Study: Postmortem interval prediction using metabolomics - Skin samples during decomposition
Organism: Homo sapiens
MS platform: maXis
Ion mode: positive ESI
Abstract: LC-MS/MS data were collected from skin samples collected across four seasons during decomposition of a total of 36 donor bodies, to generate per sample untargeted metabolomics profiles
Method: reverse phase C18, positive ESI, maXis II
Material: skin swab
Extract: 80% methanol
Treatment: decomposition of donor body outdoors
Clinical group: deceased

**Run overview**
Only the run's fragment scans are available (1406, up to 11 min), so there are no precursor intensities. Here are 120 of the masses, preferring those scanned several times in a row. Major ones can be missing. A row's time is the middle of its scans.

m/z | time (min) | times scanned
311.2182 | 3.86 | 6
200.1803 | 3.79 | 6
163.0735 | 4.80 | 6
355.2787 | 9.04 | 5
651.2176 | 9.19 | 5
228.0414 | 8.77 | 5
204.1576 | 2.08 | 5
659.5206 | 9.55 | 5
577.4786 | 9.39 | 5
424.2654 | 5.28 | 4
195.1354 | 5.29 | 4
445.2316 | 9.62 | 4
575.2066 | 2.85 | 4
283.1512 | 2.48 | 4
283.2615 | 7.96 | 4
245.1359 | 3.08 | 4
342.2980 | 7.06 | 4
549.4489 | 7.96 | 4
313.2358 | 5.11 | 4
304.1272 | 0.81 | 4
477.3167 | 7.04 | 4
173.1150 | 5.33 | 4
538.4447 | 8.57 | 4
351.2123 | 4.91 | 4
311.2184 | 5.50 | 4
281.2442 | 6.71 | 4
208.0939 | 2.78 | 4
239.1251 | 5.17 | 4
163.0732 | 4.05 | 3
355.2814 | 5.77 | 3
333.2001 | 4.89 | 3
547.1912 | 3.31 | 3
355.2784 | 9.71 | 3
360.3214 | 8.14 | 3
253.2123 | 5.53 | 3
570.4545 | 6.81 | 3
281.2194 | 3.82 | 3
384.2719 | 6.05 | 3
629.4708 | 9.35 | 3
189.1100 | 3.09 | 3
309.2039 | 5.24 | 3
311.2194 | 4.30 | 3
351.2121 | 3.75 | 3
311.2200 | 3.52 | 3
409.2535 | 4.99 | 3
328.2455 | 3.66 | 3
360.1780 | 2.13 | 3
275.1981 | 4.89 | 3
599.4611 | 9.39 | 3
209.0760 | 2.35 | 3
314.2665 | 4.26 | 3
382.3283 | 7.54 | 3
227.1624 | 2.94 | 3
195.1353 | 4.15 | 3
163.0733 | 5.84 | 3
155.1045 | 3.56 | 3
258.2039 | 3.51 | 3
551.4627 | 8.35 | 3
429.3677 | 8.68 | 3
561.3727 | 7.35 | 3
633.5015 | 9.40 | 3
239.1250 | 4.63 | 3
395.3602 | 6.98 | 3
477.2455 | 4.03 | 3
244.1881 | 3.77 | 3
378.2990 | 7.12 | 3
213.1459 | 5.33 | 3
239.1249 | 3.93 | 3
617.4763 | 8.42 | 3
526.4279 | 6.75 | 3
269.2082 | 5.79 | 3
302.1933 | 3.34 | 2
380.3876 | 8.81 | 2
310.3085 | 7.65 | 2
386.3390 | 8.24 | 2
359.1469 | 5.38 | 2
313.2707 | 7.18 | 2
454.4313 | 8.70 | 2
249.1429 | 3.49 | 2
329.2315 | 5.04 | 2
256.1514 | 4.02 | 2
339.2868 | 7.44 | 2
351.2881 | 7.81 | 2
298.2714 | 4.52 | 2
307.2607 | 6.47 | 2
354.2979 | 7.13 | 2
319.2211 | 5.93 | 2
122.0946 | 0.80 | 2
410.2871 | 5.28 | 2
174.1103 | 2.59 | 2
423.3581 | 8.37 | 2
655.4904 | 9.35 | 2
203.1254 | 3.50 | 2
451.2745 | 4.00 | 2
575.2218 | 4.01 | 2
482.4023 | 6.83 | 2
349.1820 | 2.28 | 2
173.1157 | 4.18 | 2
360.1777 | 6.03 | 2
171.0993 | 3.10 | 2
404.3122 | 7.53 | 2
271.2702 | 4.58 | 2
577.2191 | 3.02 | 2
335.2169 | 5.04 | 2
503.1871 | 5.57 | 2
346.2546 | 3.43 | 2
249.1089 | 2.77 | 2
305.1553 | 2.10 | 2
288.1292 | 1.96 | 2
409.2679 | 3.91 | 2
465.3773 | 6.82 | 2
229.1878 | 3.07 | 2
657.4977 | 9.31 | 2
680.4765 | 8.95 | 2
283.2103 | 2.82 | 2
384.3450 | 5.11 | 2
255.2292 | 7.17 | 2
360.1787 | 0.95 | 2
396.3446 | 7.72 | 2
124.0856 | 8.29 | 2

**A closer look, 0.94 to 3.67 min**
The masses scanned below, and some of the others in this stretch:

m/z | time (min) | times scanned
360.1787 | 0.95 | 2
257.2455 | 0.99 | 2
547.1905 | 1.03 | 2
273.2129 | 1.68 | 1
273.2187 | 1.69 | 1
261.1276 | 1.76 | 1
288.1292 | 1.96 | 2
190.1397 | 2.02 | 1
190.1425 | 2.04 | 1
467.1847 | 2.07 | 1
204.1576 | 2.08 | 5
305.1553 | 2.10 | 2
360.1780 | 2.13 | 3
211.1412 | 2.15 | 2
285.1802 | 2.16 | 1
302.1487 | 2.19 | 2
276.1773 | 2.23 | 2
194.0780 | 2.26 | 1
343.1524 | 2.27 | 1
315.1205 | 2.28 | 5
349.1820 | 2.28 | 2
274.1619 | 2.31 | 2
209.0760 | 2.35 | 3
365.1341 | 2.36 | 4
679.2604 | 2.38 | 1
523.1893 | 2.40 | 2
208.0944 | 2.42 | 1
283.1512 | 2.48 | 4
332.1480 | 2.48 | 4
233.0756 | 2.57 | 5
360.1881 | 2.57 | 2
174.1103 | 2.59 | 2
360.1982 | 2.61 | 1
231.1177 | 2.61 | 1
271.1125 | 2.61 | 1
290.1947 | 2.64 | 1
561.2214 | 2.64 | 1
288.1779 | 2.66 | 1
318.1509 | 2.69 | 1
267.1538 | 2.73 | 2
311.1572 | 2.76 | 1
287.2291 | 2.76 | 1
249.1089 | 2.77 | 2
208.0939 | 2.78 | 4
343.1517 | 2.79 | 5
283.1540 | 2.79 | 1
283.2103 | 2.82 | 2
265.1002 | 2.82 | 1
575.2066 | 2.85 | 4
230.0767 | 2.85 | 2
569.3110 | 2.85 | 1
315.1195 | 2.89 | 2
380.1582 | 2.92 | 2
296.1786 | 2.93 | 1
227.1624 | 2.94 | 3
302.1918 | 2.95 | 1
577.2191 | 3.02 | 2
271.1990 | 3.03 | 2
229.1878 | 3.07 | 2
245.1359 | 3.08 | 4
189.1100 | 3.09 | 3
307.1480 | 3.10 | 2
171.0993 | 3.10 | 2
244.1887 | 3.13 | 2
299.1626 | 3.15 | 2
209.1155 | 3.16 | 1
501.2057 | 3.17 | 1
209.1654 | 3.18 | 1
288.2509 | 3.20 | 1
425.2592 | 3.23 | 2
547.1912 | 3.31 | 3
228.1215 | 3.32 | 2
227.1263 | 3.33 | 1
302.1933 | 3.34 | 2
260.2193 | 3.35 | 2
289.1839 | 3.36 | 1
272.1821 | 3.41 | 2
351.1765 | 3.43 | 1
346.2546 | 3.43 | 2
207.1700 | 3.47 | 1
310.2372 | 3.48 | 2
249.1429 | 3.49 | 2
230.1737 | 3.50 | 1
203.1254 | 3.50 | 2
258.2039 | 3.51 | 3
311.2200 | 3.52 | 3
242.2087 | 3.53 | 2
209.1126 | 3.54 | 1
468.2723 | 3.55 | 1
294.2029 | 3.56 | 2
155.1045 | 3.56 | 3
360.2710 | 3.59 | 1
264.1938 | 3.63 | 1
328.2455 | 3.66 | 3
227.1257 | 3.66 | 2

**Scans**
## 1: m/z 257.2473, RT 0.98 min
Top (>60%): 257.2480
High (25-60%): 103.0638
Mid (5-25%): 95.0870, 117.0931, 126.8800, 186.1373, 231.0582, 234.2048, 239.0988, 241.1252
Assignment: Ion formula probably C16H33O2+.

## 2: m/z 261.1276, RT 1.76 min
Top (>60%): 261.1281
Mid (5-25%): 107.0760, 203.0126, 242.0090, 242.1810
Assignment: Ion formula probably C10H22NaO6+. This ion alone may not settle the call.

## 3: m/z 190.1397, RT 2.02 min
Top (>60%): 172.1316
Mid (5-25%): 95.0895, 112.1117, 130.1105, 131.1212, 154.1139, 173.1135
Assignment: Precursor loses NH3 to 173.1135.

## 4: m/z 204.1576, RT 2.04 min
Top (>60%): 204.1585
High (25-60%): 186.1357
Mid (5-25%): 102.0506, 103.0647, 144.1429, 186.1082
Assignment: The ion is C10H22NO3+. This scan alone may not settle the call. Some main peaks are unassigned, so the spectrum may be mixed.

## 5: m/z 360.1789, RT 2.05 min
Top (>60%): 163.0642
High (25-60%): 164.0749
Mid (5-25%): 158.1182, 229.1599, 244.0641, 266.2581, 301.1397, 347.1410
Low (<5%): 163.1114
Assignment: The ion is C20H26NO5+. This scan alone may not settle the call. (p = 0.93).
Peaks: 158.1182 C8H16NO2+ | 229.1599 C16H21O+

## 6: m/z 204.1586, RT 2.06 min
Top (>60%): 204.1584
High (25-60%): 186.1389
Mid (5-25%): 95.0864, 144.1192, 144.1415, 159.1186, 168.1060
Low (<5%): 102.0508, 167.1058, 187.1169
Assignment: The ion is C10H22NO3+. This scan alone may not settle the call.

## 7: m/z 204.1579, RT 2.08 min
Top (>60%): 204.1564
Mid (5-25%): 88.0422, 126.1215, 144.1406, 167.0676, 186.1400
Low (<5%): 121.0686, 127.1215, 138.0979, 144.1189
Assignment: Small ions: 127.1215 C7H15N2+.

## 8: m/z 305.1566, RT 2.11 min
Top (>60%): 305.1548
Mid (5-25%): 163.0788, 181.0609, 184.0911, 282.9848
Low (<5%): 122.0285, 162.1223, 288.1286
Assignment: Ion formula probably C12H26NaO7+. This ion alone may not settle the call.

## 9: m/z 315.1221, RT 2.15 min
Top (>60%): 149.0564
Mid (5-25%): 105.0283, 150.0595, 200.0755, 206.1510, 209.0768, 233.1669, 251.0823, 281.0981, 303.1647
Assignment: The ion is C18H19O5+. This scan alone may not settle the call. Some main peaks are unassigned, so the spectrum may be mixed.

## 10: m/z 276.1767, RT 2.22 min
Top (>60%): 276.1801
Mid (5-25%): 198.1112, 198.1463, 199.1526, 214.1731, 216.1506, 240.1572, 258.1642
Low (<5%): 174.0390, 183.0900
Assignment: Ion formula probably C13H26NO5+. This scan alone may not settle the call.

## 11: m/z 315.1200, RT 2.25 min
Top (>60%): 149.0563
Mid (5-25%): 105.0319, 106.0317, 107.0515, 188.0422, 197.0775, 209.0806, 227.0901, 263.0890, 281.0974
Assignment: Ion formula probably C18H19O5+. This scan alone may not settle the call. Some main peaks are unassigned, so the spectrum may be mixed.

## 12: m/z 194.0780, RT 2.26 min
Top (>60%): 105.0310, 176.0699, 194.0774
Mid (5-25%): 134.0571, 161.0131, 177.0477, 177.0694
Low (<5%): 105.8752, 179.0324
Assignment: Likely formula C8H13NO3 ([M+Na]+, ion C8H13NNaO3+). This ion alone may not settle the call. (p = 0.71).
Peaks: 105.0310 C5H6NaO+ | 134.0571 C6H9NNaO+ | 176.0699 C8H11NNaO2+ | 194.0774 precursor

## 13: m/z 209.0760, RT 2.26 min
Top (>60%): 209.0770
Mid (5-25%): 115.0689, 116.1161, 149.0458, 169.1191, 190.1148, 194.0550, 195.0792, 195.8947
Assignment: Ion formula probably C9H14NaO4+. This scan alone may not settle the call.

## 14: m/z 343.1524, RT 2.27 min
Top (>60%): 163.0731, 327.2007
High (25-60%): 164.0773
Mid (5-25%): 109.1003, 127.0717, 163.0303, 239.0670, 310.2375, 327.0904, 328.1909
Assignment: The ion is C20H23O5+. This scan alone may not settle the call. Some main peaks are unassigned, so the spectrum may be mixed.

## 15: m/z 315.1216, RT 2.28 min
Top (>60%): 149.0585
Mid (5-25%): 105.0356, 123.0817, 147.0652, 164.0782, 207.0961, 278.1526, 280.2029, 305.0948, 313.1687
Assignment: [M+H]+ of C18H18O5; best candidate, uncertain: Diethylene glycol dibenzoate, O=C(OCCOCCOC(=O)c1ccccc1)c1ccccc1. (p = 0.52).
Possible structures for C18H18O5 [M+H]+ (probability): 52% Diethylene glycol dibenzoate, O=C(OCCOCCOC(=O)c1ccccc1)c1ccccc1 | 48% not listed
Peaks: 123.0817 C8H11O+ | 147.0652 C6H11O4+ | 149.0585 C9H9O2+

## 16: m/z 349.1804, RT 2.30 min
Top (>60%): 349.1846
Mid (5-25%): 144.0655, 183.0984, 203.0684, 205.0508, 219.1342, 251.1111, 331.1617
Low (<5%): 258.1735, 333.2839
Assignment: Ion formula probably C14H30NaO8+. This ion alone may not settle the call.

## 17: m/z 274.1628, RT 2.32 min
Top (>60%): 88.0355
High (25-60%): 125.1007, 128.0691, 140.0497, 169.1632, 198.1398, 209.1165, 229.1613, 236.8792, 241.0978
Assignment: Ion formula probably C13H24NO5+. This scan alone may not settle the call.

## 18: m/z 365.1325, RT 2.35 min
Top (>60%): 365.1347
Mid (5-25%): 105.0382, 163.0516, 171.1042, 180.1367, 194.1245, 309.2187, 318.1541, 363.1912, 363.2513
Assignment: Ion formula probably C20H22NaO5+. This ion alone may not settle the call.

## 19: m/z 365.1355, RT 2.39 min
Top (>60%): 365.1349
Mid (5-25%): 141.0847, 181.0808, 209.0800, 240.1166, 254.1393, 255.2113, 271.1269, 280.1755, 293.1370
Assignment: The ion is C20H22NaO5+. This ion alone may not settle the call.

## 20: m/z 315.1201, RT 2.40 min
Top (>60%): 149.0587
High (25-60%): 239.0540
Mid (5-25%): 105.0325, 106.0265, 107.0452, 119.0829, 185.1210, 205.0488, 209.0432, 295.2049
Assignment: [M+H]+ of C18H18O5, probably Diethylene glycol dibenzoate, O=C(OCCOCCOC(=O)c1ccccc1)c1ccccc1. This scan alone may not settle the call. (p = 0.76).
Possible structures for C18H18O5 [M+H]+ (probability): 76% Diethylene glycol dibenzoate, O=C(OCCOCCOC(=O)c1ccccc1)c1ccccc1 | 24% not listed
Peaks: 105.0325 C7H5O+ benzoyl | 149.0587 C9H9O2+ (piece *CCOC(=O)c1ccccc1) | 205.0488 C11H9O4+ | 209.0432 C10H9O5+

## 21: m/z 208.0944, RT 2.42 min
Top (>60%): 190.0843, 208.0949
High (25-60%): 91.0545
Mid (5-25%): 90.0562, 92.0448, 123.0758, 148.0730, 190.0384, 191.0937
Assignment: [M+H]+ of C11H13NO3, probably phenylacetyl-beta-alanine, O=C(O)CCNC(=O)Cc1ccccc1. (p = 0.76). Likely class: Carboxylic acids and derivatives.
Possible structures for C11H13NO3 [M+H]+ (probability): 76% phenylacetyl-beta-alanine, O=C(O)CCNC(=O)Cc1ccccc1 | 24% not listed
Peaks: 90.0562 C3H8NO2+ | 91.0545 C7H7+ benzyl/tropylium | 190.0843 C11H12NO2+ | 208.0949 precursor

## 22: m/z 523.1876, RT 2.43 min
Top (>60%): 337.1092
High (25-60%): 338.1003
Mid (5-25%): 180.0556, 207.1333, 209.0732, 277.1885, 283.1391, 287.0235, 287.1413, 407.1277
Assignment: Tentative formulas, best first: C19H31N4O13+, score 0.10.

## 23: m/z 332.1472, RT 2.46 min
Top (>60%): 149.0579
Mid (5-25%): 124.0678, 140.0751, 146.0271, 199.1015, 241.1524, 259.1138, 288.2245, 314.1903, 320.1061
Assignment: The ion is C18H22NO5+. This scan alone may not settle the call. Some main peaks are unassigned, so the spectrum may be mixed.

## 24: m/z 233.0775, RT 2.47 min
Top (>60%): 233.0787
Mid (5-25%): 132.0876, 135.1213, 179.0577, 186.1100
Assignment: Ion formula probably C11H14NaO4+. This scan alone may not settle the call.

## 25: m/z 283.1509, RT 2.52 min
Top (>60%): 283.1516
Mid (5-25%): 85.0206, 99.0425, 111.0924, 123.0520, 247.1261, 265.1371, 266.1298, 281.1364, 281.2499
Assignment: Ion formula probably C15H23O5+. This scan alone may not settle the call.

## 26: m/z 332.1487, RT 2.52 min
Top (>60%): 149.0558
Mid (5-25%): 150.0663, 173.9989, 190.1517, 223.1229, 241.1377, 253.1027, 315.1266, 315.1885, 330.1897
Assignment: The ion is C18H22NO5+. This scan alone may not settle the call. Some main peaks are unassigned, so the spectrum may be mixed.

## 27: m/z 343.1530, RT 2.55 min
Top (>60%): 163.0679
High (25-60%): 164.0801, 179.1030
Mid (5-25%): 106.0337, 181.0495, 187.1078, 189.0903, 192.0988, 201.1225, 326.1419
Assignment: The ion is C20H23O5+. This scan alone may not settle the call. Some main peaks are unassigned, so the spectrum may be mixed.

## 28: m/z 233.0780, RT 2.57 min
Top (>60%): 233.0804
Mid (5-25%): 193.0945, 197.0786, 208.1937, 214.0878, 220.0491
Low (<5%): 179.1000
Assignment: Ion formula probably C11H14NaO4+. This scan alone may not settle the call.

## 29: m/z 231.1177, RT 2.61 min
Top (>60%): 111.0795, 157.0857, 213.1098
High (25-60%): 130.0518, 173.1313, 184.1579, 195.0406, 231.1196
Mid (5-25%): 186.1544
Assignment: Tentative formulas, best first: C9H20NaO5+, score 0.13.

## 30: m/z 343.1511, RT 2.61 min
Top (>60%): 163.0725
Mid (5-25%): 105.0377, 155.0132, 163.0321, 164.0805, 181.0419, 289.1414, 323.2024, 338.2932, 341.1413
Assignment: Ion formula probably C20H23O5+. Some main peaks are unassigned, so the spectrum may be mixed.

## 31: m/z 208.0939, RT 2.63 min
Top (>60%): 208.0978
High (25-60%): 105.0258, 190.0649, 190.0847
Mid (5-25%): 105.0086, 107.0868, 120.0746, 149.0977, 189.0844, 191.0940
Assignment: The ion is C11H14NO3+. This scan alone may not settle the call.

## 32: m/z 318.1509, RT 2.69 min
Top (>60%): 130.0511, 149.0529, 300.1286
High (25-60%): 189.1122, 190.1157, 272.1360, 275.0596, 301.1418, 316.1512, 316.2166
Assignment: Ion formula probably C14H24NO7+. This scan alone may not settle the call. Some main peaks are unassigned, so the spectrum may be mixed.

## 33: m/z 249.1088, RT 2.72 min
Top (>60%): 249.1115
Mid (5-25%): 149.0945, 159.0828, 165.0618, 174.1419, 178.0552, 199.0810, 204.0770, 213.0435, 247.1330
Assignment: Ion formula probably C14H17O4+. This scan alone may not settle the call.

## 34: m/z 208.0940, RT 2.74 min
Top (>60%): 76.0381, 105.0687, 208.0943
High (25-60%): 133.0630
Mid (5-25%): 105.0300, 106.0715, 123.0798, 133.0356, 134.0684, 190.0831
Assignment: Precursor loses H2O to 190.0831, C2H5NO2 to 133.0630. Small ions: 76.0381 C2H6NO2+. Tentative formulas, best first: C9H15NNaO3+, score 0.10.

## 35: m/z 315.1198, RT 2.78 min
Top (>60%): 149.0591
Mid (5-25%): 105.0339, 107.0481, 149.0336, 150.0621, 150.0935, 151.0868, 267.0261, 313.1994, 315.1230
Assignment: Likely formula C18H18O5 ([M+H]+, ion C18H19O5+). This scan alone may not settle the call. (p = 0.71).
Possible structures for C18H18O5 [M+H]+ (probability): 10% Diethylene glycol dibenzoate, O=C(OCCOCCOC(=O)c1ccccc1)c1ccccc1 | 90% not listed
Peaks: 105.0339 C7H5O+ | 107.0481 C7H7O+ | 149.0591 C9H9O2+ | 315.1230 precursor

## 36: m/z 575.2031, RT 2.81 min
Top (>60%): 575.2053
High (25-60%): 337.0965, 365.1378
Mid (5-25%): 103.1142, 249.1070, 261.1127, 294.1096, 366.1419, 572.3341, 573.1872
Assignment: Ion formula probably C27H36NaO12+. This scan alone may not settle the call. (p = 0.55).
Peaks: 365.1378 C20H22NaO5+ | 575.2053 precursor

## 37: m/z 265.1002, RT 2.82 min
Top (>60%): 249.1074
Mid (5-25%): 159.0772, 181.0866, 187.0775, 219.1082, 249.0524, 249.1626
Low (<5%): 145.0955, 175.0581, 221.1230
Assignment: Tentative formulas, best first: C13H17N2O2S+, score 0.41.

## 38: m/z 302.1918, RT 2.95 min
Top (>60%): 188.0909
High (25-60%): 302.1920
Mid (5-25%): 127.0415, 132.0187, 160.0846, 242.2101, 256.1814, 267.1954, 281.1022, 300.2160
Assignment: Likely formula C15H27NO5 ([M+H]+, ion C15H28NO5+). (p = 0.88). Likely class: Carboxylic acids and derivatives. This scan alone may not settle the call.
Peaks: 188.0909 C8H14NO4+

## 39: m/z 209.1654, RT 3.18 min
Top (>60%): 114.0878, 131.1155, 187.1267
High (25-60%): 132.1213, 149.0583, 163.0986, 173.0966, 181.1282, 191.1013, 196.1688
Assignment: Not annotated.

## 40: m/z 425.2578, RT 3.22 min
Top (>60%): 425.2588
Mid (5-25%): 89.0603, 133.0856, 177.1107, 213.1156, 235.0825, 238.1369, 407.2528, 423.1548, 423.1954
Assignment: Small ions: 89.0603 C4H9O2+.

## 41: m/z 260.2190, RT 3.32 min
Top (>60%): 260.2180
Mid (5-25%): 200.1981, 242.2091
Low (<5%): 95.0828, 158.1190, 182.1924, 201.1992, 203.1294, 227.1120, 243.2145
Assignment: Precursor loses H2O to 242.2091, C2H4O2 to 200.1981.

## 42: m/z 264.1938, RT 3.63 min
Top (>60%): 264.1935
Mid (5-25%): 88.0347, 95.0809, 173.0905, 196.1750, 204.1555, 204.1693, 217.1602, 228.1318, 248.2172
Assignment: Ion formula probably C16H26NO2+. This scan alone may not settle the call.

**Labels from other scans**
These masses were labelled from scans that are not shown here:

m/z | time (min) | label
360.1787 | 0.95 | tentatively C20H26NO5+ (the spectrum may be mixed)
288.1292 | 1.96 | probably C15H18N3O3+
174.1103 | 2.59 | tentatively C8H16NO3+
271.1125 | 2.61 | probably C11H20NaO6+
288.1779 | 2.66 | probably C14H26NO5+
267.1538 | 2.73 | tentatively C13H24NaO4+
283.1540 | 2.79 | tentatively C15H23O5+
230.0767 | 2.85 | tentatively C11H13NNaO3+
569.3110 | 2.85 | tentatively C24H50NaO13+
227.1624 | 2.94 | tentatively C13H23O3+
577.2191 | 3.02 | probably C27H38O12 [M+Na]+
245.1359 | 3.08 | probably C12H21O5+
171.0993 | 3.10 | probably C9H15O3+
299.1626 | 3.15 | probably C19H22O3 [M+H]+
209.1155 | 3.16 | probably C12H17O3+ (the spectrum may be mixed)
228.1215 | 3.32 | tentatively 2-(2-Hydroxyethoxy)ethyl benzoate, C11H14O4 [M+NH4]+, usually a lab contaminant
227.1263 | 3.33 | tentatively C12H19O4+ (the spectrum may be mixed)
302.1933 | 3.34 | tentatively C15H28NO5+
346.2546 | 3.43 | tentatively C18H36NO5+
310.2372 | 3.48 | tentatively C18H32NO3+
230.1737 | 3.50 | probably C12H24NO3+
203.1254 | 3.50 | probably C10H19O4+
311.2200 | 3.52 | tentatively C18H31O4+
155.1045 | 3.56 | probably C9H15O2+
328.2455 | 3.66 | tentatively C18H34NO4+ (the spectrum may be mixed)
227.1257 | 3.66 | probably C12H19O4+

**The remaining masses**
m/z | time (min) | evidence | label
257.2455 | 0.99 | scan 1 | tentatively C16H33O2+
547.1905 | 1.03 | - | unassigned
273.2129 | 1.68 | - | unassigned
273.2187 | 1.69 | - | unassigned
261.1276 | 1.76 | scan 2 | tentatively C10H22NaO6+
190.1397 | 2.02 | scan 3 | unassigned
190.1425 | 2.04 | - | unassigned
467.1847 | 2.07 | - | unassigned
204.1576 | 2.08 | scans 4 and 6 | probably C10H22NO3+ (the spectrum may be mixed)
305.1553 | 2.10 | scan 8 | tentatively C12H26NaO7+
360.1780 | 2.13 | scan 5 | probably C20H26NO5+
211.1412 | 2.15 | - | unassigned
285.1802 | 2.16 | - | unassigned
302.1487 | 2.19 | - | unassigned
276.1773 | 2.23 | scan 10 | tentatively C13H26NO5+
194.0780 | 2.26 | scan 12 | probably C8H13NO3 [M+Na]+
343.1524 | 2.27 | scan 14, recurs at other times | probably C20H23O5+ (the spectrum may be mixed) (perhaps background, or a peak's tail)
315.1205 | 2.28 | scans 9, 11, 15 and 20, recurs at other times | likely Diethylene glycol dibenzoate, C18H18O5 [M+H]+, usually a lab contaminant (perhaps background, or a peak's tail)
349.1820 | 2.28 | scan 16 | tentatively C14H30NaO8+
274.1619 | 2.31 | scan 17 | tentatively C13H24NO5+
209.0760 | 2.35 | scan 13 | tentatively C9H14NaO4+
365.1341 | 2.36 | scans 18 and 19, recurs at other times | tentatively C20H22NaO5+ (perhaps background, or a peak's tail)
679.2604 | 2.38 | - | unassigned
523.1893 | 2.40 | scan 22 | unassigned
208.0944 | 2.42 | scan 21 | likely phenylacetyl-beta-alanine, C11H13NO3 [M+H]+
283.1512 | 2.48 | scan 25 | tentatively C15H23O5+
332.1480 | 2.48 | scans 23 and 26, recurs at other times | probably C18H22NO5+ (the spectrum may be mixed) (perhaps background, or a peak's tail)
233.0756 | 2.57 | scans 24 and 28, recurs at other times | tentatively C11H14NaO4+ (perhaps background, or a peak's tail)
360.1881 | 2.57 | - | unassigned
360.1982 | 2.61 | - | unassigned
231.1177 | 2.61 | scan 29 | unassigned
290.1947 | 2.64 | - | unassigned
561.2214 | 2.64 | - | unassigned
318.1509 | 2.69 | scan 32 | tentatively C14H24NO7+ (the spectrum may be mixed)
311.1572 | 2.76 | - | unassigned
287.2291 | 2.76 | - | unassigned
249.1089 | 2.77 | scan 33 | tentatively C14H17O4+
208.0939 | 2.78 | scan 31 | probably C11H14NO3+
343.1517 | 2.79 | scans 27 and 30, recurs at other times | probably C20H23O5+ (the spectrum may be mixed) (perhaps background, or a peak's tail)
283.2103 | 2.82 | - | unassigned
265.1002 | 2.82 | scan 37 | unassigned
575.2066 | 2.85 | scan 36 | tentatively C27H36NaO12+
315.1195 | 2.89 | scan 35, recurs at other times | probably C18H18O5 [M+H]+ (perhaps background, or a peak's tail)
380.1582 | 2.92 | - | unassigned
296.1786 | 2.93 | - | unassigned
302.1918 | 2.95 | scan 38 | probably C15H27NO5 [M+H]+
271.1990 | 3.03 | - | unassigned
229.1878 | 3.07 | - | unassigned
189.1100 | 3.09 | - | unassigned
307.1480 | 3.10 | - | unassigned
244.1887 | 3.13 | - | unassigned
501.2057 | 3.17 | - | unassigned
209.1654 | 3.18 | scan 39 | unassigned
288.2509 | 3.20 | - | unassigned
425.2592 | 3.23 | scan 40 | unassigned
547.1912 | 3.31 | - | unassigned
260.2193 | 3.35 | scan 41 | unassigned
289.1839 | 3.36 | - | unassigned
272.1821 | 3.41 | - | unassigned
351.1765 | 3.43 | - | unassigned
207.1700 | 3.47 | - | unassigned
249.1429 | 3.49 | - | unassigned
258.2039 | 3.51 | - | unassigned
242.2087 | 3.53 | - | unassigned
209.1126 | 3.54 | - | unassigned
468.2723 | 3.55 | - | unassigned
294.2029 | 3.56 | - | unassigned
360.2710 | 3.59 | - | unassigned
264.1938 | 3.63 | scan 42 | tentatively C16H26NO2+